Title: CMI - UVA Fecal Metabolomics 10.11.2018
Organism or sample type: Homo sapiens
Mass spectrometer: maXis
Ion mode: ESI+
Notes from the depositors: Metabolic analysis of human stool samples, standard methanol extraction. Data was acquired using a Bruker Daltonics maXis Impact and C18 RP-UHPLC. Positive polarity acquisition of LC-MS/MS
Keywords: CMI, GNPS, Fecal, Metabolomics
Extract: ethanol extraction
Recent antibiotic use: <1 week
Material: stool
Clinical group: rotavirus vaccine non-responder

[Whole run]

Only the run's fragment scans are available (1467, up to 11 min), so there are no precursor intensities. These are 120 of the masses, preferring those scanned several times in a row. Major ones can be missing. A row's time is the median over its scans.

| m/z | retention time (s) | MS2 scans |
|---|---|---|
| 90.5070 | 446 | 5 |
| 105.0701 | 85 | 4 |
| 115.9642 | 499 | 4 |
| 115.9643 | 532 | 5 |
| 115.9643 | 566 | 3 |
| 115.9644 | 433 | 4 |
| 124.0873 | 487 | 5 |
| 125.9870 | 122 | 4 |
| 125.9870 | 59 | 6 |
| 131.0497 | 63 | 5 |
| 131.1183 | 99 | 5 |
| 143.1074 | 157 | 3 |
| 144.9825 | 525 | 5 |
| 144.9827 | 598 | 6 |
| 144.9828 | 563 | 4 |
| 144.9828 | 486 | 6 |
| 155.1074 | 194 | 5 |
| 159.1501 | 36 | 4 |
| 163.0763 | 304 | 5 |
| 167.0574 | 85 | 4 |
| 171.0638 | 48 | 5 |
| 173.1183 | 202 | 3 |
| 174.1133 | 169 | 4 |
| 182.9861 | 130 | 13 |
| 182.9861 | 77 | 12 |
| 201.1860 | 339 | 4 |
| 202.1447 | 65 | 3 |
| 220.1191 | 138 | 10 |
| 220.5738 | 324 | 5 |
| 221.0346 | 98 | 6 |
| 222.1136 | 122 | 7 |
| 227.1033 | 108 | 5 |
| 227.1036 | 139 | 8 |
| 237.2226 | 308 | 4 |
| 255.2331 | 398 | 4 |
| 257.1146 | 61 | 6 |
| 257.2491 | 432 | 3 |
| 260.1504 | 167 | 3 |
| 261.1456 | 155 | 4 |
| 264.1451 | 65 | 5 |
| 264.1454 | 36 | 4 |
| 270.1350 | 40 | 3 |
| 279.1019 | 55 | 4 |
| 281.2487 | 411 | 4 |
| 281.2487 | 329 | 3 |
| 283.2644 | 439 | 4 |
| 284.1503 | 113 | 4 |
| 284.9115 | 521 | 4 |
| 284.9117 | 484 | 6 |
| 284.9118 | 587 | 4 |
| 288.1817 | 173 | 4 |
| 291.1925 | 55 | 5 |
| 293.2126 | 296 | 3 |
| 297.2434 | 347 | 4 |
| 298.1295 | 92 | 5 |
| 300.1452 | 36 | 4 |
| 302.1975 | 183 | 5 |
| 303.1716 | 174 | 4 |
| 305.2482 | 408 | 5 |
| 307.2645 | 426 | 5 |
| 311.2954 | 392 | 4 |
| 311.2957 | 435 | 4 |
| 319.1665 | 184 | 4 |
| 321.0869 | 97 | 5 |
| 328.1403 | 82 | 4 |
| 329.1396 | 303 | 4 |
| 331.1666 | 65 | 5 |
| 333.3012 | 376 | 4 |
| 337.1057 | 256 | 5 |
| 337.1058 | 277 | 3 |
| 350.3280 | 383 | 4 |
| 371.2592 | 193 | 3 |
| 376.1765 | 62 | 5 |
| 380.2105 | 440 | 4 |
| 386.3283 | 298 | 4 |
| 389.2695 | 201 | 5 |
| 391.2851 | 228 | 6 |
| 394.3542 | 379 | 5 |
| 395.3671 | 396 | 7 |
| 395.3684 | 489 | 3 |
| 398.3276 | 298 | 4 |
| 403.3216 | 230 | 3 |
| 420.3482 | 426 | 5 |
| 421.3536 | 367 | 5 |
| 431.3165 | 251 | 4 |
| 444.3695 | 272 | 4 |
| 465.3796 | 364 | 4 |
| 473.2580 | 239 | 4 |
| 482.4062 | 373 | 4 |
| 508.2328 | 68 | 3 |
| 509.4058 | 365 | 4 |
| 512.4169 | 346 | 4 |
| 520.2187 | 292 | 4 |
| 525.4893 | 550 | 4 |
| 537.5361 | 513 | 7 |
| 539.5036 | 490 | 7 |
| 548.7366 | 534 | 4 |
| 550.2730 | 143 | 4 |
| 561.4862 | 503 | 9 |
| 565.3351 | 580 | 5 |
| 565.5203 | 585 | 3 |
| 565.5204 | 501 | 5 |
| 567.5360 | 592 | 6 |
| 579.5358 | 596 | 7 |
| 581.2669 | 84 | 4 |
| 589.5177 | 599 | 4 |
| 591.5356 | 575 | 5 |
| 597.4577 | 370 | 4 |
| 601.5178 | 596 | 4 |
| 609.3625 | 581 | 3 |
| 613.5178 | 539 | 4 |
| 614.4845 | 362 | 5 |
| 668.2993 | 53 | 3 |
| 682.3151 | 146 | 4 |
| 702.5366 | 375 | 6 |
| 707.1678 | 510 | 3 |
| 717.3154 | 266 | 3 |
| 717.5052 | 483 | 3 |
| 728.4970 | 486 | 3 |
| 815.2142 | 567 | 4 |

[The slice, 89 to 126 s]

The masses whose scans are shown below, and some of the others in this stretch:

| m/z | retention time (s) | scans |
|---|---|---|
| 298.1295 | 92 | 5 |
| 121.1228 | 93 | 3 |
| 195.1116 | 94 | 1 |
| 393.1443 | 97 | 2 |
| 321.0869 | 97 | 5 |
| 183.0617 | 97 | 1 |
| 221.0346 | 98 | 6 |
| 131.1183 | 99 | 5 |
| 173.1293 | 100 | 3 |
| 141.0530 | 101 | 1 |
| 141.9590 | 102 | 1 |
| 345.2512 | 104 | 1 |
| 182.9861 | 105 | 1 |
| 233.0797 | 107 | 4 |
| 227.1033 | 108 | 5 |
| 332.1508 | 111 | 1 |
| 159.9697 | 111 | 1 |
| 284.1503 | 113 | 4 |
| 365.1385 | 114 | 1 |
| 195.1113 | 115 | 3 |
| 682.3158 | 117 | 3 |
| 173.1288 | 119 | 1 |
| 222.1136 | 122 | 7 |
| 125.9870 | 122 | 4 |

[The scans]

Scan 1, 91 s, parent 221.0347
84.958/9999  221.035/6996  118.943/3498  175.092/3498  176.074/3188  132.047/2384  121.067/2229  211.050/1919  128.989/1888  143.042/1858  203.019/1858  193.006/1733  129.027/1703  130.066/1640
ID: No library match. No formula scored well.

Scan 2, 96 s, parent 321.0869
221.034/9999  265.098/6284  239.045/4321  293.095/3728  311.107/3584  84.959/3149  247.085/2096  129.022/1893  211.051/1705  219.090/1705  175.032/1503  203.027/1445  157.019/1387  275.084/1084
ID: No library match. No formula scored well.

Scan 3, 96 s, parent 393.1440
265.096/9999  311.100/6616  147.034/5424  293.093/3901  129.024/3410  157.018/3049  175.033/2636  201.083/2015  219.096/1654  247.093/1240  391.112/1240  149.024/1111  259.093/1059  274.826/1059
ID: Ion formula probably C20H22N2NaO5+.
Fragment ions: 149.024: C8H5O3+; 175.033: C3H8N2NaO5+; 265.096: C14H14N2NaO2+; 293.093: C17H13N2O3+; 311.100: C15H16N2NaO4+ loss of C5H6O

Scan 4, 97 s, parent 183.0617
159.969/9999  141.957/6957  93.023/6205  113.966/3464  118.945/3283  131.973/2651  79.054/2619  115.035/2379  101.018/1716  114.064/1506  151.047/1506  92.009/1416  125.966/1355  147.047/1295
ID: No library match. No formula scored well.

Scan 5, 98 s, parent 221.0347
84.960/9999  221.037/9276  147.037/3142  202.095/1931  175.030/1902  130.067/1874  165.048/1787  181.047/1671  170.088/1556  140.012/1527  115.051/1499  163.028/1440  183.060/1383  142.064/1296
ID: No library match. No formula scored well. Neutral losses: CH2O2 to 175.030.

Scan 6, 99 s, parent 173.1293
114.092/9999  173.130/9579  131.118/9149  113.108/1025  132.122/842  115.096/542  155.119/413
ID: [M+H]+ of C8H16N2O2, probably N-(4-acetamidobutyl)acetamide, CC(=O)NCCCCNC(C)=O. Likely class: Carboxylic acids and derivatives.
Fragment ions: 113.108: C6H13N2+ loss of C2H4O2; 114.092: C6H12NO+ loss of C2H5NO; 131.118: C6H15N2O+ loss of C2H2O; 155.119: C8H15N2O+ loss of H2O; 173.130: C8H17N2O2+ precursor
Structure candidates for C8H16N2O2 [M+H]+, most likely first: N-(4-acetamidobutyl)acetamide, CC(=O)NCCCCNC(C)=O 77%; something else 23%

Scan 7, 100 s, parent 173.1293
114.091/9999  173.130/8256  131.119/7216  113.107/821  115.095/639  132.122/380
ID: [M+H]+ of C8H16N2O2, probably N-(4-acetamidobutyl)acetamide, CC(=O)NCCCCNC(C)=O. Likely class: Carboxylic acids and derivatives.
Fragment ions: 113.107: C6H13N2+ loss of C2H4O2; 114.091: C6H12NO+ loss of C2H5NO; 131.119: C6H15N2O+ loss of C2H2O; 173.130: C8H17N2O2+ precursor
Structure candidates for C8H16N2O2 [M+H]+, most likely first: N-(4-acetamidobutyl)acetamide, CC(=O)NCCCCNC(C)=O 77%; something else 23%

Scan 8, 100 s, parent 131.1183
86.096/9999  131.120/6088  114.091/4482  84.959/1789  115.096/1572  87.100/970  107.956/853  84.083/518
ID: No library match. No formula scored well. Neutral losses: NH3 to 114.091, CH3NO to 86.096.

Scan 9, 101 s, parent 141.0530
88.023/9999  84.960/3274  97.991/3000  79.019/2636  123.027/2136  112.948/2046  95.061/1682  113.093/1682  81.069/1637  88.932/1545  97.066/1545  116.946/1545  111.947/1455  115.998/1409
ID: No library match. No formula scored well. By mass alone: 95.061 C5H7N2+.

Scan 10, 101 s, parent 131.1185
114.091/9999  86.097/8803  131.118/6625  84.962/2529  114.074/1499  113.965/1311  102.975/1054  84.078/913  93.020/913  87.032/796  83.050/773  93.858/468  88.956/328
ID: Ion formula C6H15N2O+; adduct and structure open. Possibly formed in the source.
Fragment ions: 86.097: C5H12N+ loss of CH3NO; 114.091: C6H12NO+ loss of NH3; 131.118: C6H15N2O+ precursor

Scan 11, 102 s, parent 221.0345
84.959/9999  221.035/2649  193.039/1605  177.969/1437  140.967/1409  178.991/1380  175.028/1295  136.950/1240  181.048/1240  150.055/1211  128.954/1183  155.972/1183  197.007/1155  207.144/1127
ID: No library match. No formula scored well. Neutral losses: CO to 193.039, CH2O2 to 175.028.

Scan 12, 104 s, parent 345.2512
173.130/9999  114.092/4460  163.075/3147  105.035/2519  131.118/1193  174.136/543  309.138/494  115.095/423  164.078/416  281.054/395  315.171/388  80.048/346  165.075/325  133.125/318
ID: Elutes with scan 6, and together they fit one molecule, C8H16N2O2, as [M+H]+ there and [2M+H]+ here. Tentatively N-(4-acetamidobutyl)acetamide, CC(=O)NCCCCNC(C)=O (C8H16N2O2, [2M+H]+). This ion alone may not settle the call.
Fragment ions: 114.092: C6H12NO+; 131.118: C6H15N2O+; 163.075: C8H9N3O+•; 173.130: C8H17N2O2+

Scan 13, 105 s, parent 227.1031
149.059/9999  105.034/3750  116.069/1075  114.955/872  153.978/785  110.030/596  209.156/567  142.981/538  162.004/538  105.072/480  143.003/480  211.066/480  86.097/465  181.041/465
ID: Ion formula probably C10H15N2O4+.

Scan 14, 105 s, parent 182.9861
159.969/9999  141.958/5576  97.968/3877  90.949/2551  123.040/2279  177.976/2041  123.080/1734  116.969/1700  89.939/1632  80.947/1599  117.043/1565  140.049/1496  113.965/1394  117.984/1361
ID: Likely inorganic or metal-containing ion. This scan alone may not settle the call.

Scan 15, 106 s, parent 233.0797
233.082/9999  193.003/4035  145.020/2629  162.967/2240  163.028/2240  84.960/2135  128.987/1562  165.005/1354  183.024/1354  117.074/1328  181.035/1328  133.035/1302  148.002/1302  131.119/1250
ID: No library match. No formula scored well.

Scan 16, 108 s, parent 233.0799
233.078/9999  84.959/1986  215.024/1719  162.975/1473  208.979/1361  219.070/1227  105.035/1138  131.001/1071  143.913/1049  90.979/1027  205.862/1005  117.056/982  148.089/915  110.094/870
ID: Ion formula C11H14NaO4+; adduct and structure open. This ion alone may not settle the call. Much of the strong signal is not assigned to this ion.

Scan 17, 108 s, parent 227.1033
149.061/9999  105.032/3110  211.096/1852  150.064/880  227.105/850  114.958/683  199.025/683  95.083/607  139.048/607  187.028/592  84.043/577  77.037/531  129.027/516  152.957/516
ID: Ion formula probably C10H15N2O4+.
Fragment ions: 149.061: C9H9O2+ loss of CH6N2O2; 227.105: C10H15N2O4+ precursor
Structure candidates for C10H14N2O4 [M+H]+, most likely first: Carbidopa, CC(Cc1ccc(O)c(O)c1)(NN)C(=O)O 10%; something else 90%

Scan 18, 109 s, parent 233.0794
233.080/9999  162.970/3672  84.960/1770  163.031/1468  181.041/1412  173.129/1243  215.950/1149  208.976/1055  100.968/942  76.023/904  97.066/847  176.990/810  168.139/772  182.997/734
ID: Ion formula C11H14NaO4+; adduct and structure open. This ion alone may not settle the call. Much of the strong signal is not assigned to this ion.

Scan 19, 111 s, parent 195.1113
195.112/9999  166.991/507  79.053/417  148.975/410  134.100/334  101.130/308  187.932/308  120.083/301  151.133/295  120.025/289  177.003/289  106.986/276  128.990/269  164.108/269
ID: Ion formula C8H16N2NaO2+; adduct and structure open. This ion alone may not settle the call.

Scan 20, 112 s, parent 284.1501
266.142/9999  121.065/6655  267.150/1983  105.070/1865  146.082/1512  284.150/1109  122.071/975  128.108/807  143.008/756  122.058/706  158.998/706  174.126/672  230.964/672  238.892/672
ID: Ion formula probably C14H22NO5+.

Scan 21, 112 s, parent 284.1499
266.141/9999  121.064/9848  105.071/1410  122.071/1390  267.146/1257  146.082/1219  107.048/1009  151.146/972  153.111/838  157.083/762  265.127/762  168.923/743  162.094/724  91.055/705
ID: Ion formula probably C14H22NO5+.
Fragment ions: 91.055: C7H7+; 105.071: C8H9+; 121.064: C8H9O+; 146.082: C6H12NO3+; 266.141: C14H20NO4+ loss of H2O

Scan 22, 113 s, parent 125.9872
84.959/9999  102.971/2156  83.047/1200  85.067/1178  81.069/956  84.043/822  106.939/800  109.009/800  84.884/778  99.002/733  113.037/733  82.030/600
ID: Likely inorganic or metal-containing ion. This scan alone may not settle the call.

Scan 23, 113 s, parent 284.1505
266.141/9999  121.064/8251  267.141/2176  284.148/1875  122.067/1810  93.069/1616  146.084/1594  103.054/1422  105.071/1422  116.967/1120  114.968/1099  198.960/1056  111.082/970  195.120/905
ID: Tentatively 3,4,5,6-tetrahydroxy-2-(2-phenylethylamino)hexanal, O=CC(NCCc1ccccc1)C(O)C(O)C(O)CO or a related isomer (C14H21NO5, [M+H]+). This scan alone may not settle the call.
Fragment ions: 103.054: C8H7+; 105.071: C8H9+; 111.082: C7H11O+; 121.064: C8H9O+; 266.141: C14H20NO4+ loss of H2O; 284.148: C14H22NO5+ precursor
Structure candidates for C14H21NO5 [M+H]+, most likely first: 3,4,5,6-tetrahydroxy-2-(2-phenylethylamino)hexanal, O=CC(NCCc1ccccc1)C(O)C(O)C(O)CO 42%; something else 58%

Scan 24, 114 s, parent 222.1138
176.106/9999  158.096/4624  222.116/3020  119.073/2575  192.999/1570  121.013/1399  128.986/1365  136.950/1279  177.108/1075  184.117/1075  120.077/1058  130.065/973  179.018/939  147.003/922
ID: Ion C12H16NO3+, likely [M+H]+ of C12H15NO3; structure open.

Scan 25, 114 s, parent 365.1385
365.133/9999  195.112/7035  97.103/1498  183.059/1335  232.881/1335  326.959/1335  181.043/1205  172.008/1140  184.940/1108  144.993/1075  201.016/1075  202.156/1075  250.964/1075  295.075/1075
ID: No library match. No formula scored well.

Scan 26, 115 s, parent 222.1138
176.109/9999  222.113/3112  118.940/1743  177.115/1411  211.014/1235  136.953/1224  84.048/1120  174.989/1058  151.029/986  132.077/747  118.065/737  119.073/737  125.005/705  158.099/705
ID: Ion formula probably C12H16NO3+.

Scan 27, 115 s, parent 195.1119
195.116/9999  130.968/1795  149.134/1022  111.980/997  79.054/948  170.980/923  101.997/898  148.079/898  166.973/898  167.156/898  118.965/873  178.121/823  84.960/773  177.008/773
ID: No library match. No formula scored well. By mass alone: 79.054 C6H7+.

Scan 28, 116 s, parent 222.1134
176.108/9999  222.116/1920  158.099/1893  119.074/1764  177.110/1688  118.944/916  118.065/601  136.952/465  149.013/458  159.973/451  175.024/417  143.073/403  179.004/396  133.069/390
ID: Ion C12H16NO3+, likely [M+H]+ of C12H15NO3; structure open. Likely class: Carboxylic acids and derivatives. This scan alone may not settle the call.
Fragment ions: 118.065: C8H8N+; 119.074: C8H9N+•; 176.108: C11H14NO+ loss of CH2O2
Structure candidates for C12H15NO3 [M+H]+, most likely first: 2-(2-oxopropylamino)-3-phenylpropanoic acid, CC(=O)CNC(Cc1ccccc1)C(=O)O 15%; something else 85%

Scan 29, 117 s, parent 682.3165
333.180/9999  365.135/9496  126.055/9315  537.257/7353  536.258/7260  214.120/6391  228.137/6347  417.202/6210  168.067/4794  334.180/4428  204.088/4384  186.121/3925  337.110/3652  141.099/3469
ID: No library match. No formula scored well. Neutral losses: C6H10O4 to 536.258. By mass alone: 168.067 C8H10NO3+.

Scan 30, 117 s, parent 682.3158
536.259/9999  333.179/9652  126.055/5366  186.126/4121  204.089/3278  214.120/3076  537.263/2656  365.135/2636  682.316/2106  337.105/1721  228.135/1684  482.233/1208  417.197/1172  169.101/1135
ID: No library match. No formula scored well. Neutral losses: C6H10O4 to 536.259. By mass alone: 169.101 C13H13+.

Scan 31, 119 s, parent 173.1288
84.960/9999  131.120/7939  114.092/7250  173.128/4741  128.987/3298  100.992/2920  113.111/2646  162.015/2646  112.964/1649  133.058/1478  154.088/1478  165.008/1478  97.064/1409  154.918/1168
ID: Ion C8H17N2O2+, likely [M+H]+ of C8H16N2O2; structure open. Much of the strong signal is not assigned to this ion.

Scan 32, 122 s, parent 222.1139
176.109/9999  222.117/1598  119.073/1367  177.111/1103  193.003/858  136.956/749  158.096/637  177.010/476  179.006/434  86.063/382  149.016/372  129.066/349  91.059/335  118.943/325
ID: Ion C12H16NO3+, likely [M+H]+ of C12H15NO3; structure open. Likely class: Carboxylic acids and derivatives. This scan alone may not settle the call.
Fragment ions: 119.073: C8H9N+•; 176.109: C11H14NO+ loss of CH2O2
Structure candidates for C12H15NO3 [M+H]+, most likely first: 2-(2-oxopropylamino)-3-phenylpropanoic acid, CC(=O)CNC(Cc1ccccc1)C(=O)O 15%; something else 85%

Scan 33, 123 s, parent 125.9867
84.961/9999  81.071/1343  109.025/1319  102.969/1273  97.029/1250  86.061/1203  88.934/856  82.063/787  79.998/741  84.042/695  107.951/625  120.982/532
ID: Reads as calcium adduct ion (CaC3H4NO2+).

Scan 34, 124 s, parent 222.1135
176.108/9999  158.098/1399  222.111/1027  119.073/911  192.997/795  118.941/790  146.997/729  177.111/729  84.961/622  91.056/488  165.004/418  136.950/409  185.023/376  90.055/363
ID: Ion C12H16NO3+, likely [M+H]+ of C12H15NO3; structure open. Likely class: Carboxylic acids and derivatives. This scan alone may not settle the call.
Fragment ions: 158.098: C11H12N+ loss of CH2O2 + H2O; 176.108: C11H14NO+ loss of CH2O2; 222.111: C12H16NO3+ precursor
Structure candidates for C12H15NO3 [M+H]+, most likely first: 2-(2-oxopropylamino)-3-phenylpropanoic acid, CC(=O)CNC(Cc1ccccc1)C(=O)O 15%; something else 85%

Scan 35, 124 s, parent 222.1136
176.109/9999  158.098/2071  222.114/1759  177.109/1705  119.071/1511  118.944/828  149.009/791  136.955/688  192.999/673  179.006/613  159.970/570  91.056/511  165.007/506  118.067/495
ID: Ion formula C12H16NO3+; adduct and structure open. This scan alone may not settle the call.

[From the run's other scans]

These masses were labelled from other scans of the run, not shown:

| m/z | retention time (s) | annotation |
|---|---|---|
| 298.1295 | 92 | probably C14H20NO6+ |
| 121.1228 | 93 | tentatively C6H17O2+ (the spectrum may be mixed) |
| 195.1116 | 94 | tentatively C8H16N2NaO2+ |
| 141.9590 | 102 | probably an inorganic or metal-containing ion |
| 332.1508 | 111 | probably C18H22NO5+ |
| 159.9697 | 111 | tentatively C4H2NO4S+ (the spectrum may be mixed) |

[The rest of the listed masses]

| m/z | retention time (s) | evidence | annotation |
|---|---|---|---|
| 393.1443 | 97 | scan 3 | tentatively C20H22N2NaO5+ |
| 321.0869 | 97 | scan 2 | unassigned |
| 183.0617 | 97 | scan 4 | unassigned |
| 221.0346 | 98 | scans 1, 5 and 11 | unassigned |
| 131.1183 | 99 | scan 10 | probably C6H15N2O+ |
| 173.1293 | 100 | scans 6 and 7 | likely N-(4-acetamidobutyl)acetamide, C8H16N2O2 [M+H]+ |
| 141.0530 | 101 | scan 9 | unassigned |
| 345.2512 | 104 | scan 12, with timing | probably [2M+H]+ of the molecule that gives 173.1293 (likely N-(4-acetamidobutyl)acetamide) |
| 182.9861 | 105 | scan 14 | probably an inorganic or metal-containing ion |
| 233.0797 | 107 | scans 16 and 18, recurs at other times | probably C11H14NaO4+ (the spectrum may be mixed) (perhaps background, or a peak's tail) |
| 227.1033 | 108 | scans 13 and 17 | tentatively C10H15N2O4+ |
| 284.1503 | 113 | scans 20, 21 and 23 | tentatively 3,4,5,6-tetrahydroxy-2-(2-phenylethylamino)hexanal or an isomer, C14H21NO5 [M+H]+ |
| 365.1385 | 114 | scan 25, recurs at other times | unassigned (perhaps background, or a peak's tail) |
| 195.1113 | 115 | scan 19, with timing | probably [M+Na]+ of the molecule that gives 173.1288 (C8H16N2O2) |
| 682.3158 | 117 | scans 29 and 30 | unassigned |
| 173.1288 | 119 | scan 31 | probably C8H16N2O2 [M+H]+ (the spectrum may be mixed) |
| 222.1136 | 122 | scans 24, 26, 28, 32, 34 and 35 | probably C12H15NO3 [M+H]+ |
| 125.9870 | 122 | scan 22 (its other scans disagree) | probably an inorganic or metal-containing ion |

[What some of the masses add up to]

- At 100 s, 2 masses probably come from one molecule, likely N-(4-acetamidobutyl)acetamide (C8H16N2O2): 173.1293 [M+H]+ and 345.2512 [2M+H]+.
- At 119 s, 2 masses probably come from one molecule, C8H16N2O2: 173.1288 [M+H]+ and 195.1113 [M+Na]+.